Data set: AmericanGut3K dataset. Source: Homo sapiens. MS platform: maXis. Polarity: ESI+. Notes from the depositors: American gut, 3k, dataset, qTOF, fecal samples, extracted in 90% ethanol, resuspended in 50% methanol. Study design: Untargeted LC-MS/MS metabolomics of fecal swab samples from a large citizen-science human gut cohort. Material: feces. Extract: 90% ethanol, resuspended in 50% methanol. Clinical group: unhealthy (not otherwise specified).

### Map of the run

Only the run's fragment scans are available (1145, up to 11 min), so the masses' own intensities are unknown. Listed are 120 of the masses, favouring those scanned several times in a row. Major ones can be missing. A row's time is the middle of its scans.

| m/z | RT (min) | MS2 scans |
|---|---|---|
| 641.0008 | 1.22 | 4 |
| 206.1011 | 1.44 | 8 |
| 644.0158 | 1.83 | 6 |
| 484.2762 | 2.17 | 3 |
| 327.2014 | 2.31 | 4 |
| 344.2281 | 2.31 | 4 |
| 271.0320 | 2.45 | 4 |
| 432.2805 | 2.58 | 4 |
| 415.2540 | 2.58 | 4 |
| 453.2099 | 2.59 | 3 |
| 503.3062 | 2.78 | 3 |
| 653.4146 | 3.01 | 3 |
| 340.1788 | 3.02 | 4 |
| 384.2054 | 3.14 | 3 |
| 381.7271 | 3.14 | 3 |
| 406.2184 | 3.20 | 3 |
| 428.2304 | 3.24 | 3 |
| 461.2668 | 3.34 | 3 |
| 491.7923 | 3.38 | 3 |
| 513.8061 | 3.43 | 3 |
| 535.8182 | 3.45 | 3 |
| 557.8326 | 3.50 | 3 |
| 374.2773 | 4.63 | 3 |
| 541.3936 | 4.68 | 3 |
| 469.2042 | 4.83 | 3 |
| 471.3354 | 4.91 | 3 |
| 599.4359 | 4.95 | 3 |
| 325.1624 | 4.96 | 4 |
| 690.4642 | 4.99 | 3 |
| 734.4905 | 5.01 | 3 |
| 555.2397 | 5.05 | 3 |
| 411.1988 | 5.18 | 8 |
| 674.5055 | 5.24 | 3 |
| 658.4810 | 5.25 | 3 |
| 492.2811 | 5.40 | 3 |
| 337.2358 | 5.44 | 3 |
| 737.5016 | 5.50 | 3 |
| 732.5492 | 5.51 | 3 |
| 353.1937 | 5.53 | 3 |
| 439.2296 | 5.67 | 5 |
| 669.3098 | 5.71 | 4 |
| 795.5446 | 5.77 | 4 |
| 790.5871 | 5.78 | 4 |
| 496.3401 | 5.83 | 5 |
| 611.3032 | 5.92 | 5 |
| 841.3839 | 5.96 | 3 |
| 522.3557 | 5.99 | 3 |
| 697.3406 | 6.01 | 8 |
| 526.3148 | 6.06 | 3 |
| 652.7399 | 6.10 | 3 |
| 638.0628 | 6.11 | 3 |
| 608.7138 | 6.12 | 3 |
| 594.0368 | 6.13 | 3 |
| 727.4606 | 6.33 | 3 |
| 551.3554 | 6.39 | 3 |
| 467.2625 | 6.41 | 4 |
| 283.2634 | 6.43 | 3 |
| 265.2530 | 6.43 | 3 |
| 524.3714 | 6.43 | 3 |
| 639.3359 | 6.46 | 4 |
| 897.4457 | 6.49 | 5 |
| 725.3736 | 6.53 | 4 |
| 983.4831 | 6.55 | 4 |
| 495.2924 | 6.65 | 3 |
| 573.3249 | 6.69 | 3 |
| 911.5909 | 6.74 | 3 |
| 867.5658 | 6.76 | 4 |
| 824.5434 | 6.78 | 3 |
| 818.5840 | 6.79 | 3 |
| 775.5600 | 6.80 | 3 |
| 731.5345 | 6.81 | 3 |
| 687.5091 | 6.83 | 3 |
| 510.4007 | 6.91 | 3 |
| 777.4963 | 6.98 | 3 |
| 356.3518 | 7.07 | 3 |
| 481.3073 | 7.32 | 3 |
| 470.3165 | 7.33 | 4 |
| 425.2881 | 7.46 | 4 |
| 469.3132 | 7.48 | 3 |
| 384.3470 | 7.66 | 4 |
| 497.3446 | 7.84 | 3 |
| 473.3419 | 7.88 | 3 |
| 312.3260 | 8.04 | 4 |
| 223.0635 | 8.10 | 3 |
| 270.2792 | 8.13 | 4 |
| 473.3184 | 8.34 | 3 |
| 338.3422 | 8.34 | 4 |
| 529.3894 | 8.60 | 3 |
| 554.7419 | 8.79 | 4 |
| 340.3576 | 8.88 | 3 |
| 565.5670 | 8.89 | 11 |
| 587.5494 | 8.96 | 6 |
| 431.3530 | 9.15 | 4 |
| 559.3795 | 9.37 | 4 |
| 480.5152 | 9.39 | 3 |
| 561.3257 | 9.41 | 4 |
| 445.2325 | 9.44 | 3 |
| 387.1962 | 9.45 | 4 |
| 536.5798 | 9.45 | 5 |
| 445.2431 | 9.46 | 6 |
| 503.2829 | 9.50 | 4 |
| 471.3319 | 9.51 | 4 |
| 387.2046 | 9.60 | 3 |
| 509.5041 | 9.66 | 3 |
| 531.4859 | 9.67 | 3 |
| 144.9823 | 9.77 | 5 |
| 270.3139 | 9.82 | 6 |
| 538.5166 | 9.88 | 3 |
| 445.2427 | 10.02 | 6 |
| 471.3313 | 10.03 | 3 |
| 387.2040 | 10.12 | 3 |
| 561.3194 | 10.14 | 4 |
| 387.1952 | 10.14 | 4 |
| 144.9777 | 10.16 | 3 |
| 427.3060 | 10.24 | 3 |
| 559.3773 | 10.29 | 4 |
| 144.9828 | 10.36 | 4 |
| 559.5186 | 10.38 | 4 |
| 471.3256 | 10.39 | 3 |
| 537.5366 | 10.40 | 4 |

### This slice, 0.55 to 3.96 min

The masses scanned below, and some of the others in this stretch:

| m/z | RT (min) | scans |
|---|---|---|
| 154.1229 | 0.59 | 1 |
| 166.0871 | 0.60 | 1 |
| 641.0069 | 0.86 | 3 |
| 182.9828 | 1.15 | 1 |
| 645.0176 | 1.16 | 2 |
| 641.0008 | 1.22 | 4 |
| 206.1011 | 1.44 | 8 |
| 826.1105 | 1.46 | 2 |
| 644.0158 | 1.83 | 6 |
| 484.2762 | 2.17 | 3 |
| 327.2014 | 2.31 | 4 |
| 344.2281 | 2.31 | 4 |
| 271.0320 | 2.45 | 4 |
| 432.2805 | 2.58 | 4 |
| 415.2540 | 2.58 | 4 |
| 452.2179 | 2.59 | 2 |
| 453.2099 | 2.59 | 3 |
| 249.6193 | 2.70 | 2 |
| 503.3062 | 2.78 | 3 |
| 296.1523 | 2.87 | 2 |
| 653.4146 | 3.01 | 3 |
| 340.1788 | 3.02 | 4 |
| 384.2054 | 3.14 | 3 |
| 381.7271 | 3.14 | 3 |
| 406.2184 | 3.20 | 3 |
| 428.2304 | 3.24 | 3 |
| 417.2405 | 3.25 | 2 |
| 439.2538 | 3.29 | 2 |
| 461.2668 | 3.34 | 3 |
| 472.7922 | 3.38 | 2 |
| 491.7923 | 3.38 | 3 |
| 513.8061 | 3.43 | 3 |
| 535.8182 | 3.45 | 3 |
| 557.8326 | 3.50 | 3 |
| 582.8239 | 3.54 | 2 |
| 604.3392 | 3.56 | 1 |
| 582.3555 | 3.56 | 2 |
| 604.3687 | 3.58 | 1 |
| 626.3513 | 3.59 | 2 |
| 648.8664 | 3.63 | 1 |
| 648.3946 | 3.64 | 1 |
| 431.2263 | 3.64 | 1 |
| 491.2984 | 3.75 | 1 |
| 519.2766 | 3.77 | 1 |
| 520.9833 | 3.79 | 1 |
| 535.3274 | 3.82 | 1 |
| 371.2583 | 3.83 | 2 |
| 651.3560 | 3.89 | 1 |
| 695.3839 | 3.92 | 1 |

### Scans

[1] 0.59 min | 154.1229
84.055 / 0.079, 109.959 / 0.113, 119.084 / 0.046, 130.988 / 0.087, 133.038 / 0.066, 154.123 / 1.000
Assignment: Tentative composition C9H16NO+.

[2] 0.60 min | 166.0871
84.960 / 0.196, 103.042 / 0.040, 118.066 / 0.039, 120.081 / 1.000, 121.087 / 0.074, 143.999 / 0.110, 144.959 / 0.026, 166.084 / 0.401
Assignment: Likely Phenylalanine, NC(Cc1ccccc1)C(=O)O (C9H11NO2, [M+H]+). This scan alone may not settle the call. (p = 0.77).
Possible structures for C9H11NO2 [M+H]+ (probability): Phenylalanine, NC(Cc1ccccc1)C(=O)O 77%; not listed 23%
Peak assignments: 120.081: C8H10N+ phenylalanine immonium; 166.084: precursor

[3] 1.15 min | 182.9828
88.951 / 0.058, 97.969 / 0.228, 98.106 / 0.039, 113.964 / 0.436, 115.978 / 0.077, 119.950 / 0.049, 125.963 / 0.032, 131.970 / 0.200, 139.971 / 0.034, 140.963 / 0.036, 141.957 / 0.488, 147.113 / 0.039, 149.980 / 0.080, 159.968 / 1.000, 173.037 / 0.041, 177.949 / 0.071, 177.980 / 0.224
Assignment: Reads as inorganic or metal-containing ion. (p = 0.80)

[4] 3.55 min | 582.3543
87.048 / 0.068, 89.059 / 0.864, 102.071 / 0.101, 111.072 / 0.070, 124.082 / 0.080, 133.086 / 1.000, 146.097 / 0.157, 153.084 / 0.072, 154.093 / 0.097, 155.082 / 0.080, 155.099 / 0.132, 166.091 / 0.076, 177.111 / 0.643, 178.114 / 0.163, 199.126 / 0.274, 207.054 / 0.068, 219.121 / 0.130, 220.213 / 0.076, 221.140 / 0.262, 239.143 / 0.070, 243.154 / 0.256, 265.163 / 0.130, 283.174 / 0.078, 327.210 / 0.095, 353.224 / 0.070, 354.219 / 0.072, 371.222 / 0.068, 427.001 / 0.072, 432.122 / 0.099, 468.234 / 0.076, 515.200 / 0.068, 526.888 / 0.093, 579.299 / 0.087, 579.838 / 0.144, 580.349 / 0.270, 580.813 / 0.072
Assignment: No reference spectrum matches. No confident formula. By mass alone: 146.097 C10H12N+, 133.086 C6H13O3+, 89.059 C4H9O2+.

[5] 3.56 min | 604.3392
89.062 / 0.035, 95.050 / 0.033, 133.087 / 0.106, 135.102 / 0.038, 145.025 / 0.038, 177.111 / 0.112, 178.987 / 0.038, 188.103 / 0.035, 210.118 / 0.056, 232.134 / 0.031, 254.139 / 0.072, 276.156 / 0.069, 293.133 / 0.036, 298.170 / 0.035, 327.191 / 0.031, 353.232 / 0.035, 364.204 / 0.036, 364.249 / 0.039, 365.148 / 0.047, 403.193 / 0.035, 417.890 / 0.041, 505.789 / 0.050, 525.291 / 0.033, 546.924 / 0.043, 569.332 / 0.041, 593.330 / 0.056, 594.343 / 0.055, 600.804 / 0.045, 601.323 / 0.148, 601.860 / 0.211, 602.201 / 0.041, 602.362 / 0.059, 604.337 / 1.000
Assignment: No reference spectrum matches. No confident formula. By mass alone: 135.102 C6H15O3+, 133.087 C6H13O3+.

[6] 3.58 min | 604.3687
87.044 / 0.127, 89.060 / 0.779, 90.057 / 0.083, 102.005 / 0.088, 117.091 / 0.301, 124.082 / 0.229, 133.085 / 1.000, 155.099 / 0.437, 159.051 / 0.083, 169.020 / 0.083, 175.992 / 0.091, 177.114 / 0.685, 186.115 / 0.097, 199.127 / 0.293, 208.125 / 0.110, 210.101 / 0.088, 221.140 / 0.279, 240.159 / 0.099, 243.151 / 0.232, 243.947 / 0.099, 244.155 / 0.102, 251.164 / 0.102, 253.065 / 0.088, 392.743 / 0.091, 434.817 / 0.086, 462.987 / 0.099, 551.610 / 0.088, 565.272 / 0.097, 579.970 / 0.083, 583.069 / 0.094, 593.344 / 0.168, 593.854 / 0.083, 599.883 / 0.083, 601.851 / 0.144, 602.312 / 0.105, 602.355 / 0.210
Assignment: Tentative composition C30H54NO11+. This scan alone may not settle the call. (p = 0.84).
Peak assignments: 87.044: C4H7O2+; 89.060: C4H9O2+; 117.091: C6H13O2+; 133.085: C6H13O3+; 177.114: C11H15NO+•; 208.125: C16H16+•; 221.140: C13H19NO2+•; 240.159: C13H22NO3+; 251.164: C15H23O3+

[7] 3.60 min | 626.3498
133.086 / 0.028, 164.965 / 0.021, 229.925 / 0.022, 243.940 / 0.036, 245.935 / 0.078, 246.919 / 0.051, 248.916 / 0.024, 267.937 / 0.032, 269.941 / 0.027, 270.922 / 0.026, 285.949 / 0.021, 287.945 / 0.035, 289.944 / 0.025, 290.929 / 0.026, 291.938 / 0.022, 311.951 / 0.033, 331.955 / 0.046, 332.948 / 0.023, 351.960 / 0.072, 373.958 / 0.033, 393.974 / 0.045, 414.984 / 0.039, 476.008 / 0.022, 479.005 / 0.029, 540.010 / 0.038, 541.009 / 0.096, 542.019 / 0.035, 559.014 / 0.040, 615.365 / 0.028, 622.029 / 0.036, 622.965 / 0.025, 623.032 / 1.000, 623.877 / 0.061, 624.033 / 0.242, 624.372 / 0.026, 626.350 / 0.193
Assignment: Tentative composition C30H53NNaO11+. Another ion of the same compound would help confirm this. Some main peaks are unassigned, so the spectrum may be mixed.

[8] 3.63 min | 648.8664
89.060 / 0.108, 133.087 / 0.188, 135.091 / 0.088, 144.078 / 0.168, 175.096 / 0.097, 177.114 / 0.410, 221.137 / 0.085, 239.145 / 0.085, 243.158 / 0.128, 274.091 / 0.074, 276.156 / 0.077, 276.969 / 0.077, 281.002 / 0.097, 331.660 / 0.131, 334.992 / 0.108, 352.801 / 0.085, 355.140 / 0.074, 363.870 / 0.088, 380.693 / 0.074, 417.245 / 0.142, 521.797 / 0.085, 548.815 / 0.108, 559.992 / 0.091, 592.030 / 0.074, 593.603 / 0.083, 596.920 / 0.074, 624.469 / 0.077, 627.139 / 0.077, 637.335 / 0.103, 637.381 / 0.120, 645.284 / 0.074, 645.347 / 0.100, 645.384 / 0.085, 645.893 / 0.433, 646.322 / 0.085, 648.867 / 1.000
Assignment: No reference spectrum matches. No confident formula. By mass alone: 135.091 C8H11N2+, 133.087 C6H13O3+, 89.060 C4H9O2+.

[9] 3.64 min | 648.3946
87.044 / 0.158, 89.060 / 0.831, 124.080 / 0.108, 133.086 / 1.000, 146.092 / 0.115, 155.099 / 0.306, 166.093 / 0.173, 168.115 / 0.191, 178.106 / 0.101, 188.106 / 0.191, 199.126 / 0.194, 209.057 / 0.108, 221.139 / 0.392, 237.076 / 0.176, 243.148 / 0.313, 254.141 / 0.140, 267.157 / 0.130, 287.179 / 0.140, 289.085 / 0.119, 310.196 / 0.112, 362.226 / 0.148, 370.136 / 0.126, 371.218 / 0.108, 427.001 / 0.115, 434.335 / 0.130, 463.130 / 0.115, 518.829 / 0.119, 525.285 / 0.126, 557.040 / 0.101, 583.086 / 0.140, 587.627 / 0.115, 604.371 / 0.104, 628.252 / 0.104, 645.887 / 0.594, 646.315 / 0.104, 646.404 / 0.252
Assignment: Tentative composition C32H58NO12+. (p = 0.59).
Possible structures for C32H54O12 [M+NH4]+ (probability): CCCCOCCOCCOCCOCCOC(=O)c1ccc(C(=O)OCCOCCOCCOCCOCCCC)cc1 12%; not listed 88%
Peak assignments: 87.044: C4H7O2+; 89.060: C4H9O2+; 133.086: C6H13O3+; 178.106: C7H16NO4+; 188.106: C12H14NO+; 221.139: C10H21O5+; 237.076: C12H13O5+; 267.157: C15H23O4+; 287.179: C22H23+; 289.085: C19H13O3+; 434.335: C27H46O4+•; 604.371: C30H54NO11+ loss of C2H4O

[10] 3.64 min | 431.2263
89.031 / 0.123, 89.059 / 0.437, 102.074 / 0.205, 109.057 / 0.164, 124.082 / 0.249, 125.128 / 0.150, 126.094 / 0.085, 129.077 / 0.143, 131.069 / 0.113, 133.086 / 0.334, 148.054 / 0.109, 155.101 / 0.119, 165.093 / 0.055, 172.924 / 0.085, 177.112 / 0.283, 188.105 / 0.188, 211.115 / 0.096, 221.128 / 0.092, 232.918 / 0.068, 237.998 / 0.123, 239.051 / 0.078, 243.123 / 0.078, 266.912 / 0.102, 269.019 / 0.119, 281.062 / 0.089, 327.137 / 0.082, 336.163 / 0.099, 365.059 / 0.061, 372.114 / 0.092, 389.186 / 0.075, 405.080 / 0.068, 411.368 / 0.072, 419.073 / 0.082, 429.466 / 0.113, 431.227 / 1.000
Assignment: Tentative composition C19H36NaO9+. Another ion of the same compound would help confirm this.

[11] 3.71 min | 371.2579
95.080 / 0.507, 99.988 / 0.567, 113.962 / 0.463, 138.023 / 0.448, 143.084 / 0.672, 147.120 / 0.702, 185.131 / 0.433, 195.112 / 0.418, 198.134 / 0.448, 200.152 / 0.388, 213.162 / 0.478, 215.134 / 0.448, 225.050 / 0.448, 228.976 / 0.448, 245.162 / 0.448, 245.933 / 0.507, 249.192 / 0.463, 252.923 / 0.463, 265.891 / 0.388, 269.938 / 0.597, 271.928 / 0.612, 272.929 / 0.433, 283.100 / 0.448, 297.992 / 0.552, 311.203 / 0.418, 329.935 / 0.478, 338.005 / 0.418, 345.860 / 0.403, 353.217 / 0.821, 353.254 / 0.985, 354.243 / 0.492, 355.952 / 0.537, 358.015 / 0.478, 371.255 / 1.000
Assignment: Tentative composition C24H35O3+. Some main peaks are unassigned, so the spectrum may be mixed.

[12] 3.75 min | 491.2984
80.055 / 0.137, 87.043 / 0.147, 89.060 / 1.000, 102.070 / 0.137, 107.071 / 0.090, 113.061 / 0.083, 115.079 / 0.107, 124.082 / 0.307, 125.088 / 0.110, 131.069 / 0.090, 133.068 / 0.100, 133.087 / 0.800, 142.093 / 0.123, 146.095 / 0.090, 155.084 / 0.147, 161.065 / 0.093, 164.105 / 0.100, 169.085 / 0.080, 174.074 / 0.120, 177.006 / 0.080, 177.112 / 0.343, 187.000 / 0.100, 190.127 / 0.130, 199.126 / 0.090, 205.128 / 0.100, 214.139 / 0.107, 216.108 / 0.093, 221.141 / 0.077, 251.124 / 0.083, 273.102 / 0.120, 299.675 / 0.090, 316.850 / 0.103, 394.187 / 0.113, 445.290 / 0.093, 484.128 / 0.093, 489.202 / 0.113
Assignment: Tentative composition C28H43O7+. This scan alone may not settle the call.

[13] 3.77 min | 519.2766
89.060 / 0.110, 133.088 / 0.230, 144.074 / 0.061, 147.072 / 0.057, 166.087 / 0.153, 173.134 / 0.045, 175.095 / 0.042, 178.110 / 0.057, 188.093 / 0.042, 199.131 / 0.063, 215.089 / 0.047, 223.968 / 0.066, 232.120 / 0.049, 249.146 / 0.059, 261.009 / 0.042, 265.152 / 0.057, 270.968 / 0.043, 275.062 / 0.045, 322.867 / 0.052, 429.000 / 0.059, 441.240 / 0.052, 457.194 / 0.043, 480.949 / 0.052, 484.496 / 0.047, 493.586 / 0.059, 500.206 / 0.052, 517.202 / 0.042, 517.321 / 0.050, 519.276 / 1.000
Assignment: Tentative composition C25H43O11+. This scan alone may not settle the call.

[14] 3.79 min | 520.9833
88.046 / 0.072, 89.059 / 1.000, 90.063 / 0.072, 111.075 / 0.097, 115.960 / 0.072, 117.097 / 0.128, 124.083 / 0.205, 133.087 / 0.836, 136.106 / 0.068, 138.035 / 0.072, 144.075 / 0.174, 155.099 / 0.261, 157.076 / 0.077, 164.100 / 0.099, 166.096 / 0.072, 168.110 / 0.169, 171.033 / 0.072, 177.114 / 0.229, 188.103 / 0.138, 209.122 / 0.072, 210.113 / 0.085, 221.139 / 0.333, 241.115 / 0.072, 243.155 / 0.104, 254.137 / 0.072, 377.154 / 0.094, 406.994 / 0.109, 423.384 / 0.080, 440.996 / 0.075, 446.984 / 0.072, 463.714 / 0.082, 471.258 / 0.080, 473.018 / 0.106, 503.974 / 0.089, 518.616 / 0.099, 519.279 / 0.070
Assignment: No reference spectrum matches. No confident formula. By mass alone: 157.076 C10H9N2+, 89.059 C4H9O2+.

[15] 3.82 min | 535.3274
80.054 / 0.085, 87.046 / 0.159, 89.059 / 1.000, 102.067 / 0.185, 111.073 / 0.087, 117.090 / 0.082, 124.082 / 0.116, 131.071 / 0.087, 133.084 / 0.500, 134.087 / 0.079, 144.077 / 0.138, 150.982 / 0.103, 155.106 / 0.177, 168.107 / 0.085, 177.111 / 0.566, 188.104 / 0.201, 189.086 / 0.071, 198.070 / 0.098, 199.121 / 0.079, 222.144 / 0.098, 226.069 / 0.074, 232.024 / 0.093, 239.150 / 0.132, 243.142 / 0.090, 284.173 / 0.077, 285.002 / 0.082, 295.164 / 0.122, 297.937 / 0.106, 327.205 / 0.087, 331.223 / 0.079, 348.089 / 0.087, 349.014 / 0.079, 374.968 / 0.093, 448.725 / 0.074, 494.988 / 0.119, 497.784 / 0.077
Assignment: Tentative composition C30H47O8+. This scan alone may not settle the call. (p = 0.79).
Peak assignments: 117.090: C6H13O2+; 131.071: C6H11O3+; 155.106: C9H15O2+

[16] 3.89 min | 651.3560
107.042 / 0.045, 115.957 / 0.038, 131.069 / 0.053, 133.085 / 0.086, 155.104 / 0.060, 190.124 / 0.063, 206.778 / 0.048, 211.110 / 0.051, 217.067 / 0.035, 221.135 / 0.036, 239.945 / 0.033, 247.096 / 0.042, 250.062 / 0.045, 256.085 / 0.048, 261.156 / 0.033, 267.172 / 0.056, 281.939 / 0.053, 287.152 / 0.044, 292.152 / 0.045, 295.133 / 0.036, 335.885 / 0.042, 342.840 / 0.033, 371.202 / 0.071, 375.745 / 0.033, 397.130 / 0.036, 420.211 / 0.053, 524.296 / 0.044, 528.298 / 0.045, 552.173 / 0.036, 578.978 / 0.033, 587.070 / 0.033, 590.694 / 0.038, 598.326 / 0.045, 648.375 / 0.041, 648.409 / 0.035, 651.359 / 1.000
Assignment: Tentative composition C29H56NaO14+. Another ion of the same compound would help confirm this.

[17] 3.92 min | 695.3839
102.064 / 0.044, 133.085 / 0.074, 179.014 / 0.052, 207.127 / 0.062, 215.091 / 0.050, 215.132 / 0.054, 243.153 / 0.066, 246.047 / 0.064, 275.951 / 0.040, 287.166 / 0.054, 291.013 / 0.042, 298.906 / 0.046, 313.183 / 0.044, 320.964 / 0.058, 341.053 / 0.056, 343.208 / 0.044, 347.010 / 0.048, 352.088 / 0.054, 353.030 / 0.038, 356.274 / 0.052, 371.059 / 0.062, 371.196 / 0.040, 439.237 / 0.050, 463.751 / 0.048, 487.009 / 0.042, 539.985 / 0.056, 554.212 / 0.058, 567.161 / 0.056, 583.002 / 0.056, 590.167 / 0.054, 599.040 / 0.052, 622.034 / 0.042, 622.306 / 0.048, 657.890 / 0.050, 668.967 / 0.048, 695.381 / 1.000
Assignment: Tentative composition C31H60NaO15+. Another ion of the same compound would help confirm this.

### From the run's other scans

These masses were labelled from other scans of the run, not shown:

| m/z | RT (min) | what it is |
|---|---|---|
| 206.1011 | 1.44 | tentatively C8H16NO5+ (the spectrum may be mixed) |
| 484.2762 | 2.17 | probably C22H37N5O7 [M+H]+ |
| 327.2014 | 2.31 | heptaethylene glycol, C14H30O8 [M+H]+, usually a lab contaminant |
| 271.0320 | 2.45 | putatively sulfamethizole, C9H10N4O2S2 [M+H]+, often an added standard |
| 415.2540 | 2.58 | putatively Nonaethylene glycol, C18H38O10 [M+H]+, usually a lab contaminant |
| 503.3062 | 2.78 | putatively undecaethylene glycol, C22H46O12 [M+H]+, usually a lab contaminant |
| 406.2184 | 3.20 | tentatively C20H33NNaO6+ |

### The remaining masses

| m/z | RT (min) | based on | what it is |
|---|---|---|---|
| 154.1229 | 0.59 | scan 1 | tentatively C9H16NO+ |
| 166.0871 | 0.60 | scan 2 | likely Phenylalanine, C9H11NO2 [M+H]+ |
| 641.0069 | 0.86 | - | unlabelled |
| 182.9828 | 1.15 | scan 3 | probably an inorganic or metal-containing ion |
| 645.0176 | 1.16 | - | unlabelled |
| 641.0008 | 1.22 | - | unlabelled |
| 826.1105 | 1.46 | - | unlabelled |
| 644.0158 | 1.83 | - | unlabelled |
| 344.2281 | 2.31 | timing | probably [M+NH4]+ of the molecule that gives 327.2014 (heptaethylene glycol), usually a lab contaminant |
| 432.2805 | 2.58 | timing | probably [M+NH4]+ of the molecule that gives 415.2540 (putatively Nonaethylene glycol), usually a lab contaminant |
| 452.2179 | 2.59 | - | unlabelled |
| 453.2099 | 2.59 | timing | probably [M+K]+ of the molecule that gives 415.2540 (putatively Nonaethylene glycol), usually a lab contaminant |
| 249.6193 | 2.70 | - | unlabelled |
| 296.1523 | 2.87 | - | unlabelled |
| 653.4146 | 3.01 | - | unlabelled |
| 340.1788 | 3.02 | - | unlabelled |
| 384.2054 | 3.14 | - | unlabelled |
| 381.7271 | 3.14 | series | likely a PEG-type polymer or detergent, in a series 44.026 Da apart in neutral mass |
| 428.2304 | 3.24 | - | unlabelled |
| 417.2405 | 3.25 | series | likely a PEG-type polymer or detergent, in a series 44.026 Da apart in neutral mass |
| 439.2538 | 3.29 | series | likely a PEG-type polymer or detergent, in a series 44.026 Da apart in neutral mass |
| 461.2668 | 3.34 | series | likely a PEG-type polymer or detergent, in a series 44.026 Da apart in neutral mass |
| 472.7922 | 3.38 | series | likely a PEG-type polymer or detergent, in a series 44.026 Da apart in neutral mass |
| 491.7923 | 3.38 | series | likely a PEG-type polymer or detergent, in a series 44.026 Da apart in neutral mass |
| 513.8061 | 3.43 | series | likely a PEG-type polymer or detergent, in a series 44.026 Da apart in neutral mass |
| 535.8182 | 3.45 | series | likely a PEG-type polymer or detergent, in a series 44.026 Da apart in neutral mass |
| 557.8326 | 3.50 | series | likely a PEG-type polymer or detergent, in a series 44.026 Da apart in neutral mass |
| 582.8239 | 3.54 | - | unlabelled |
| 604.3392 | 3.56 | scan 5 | unlabelled |
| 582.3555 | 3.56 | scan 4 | unlabelled |
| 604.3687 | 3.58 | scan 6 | tentatively C30H54NO11+ |
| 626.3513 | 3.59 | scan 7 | tentatively C30H53NNaO11+ (the spectrum may be mixed) |
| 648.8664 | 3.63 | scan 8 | unlabelled |
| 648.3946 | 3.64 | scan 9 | tentatively C32H58NO12+ |
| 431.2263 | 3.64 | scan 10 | tentatively C19H36NaO9+ |
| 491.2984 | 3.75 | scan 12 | tentatively C28H43O7+ |
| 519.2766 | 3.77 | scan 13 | tentatively C25H43O11+ |
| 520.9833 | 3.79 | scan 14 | unlabelled |
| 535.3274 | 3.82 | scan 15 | tentatively C30H47O8+ |
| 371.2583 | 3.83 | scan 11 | tentatively C24H35O3+ (the spectrum may be mixed) |
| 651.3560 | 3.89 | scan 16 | tentatively C29H56NaO14+ |
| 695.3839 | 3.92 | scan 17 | tentatively C31H60NaO15+ |

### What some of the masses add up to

- At 2.31 min, 2 masses probably come from one molecule, heptaethylene glycol (C14H30O8), usually a lab contaminant: 327.2014 [M+H]+ and 344.2281 [M+NH4]+.
- At 2.58 min, 3 masses probably come from one molecule, putatively Nonaethylene glycol (C18H38O10), usually a lab contaminant: 415.2540 [M+H]+, 432.2805 [M+NH4]+ and 453.2099 [M+K]+.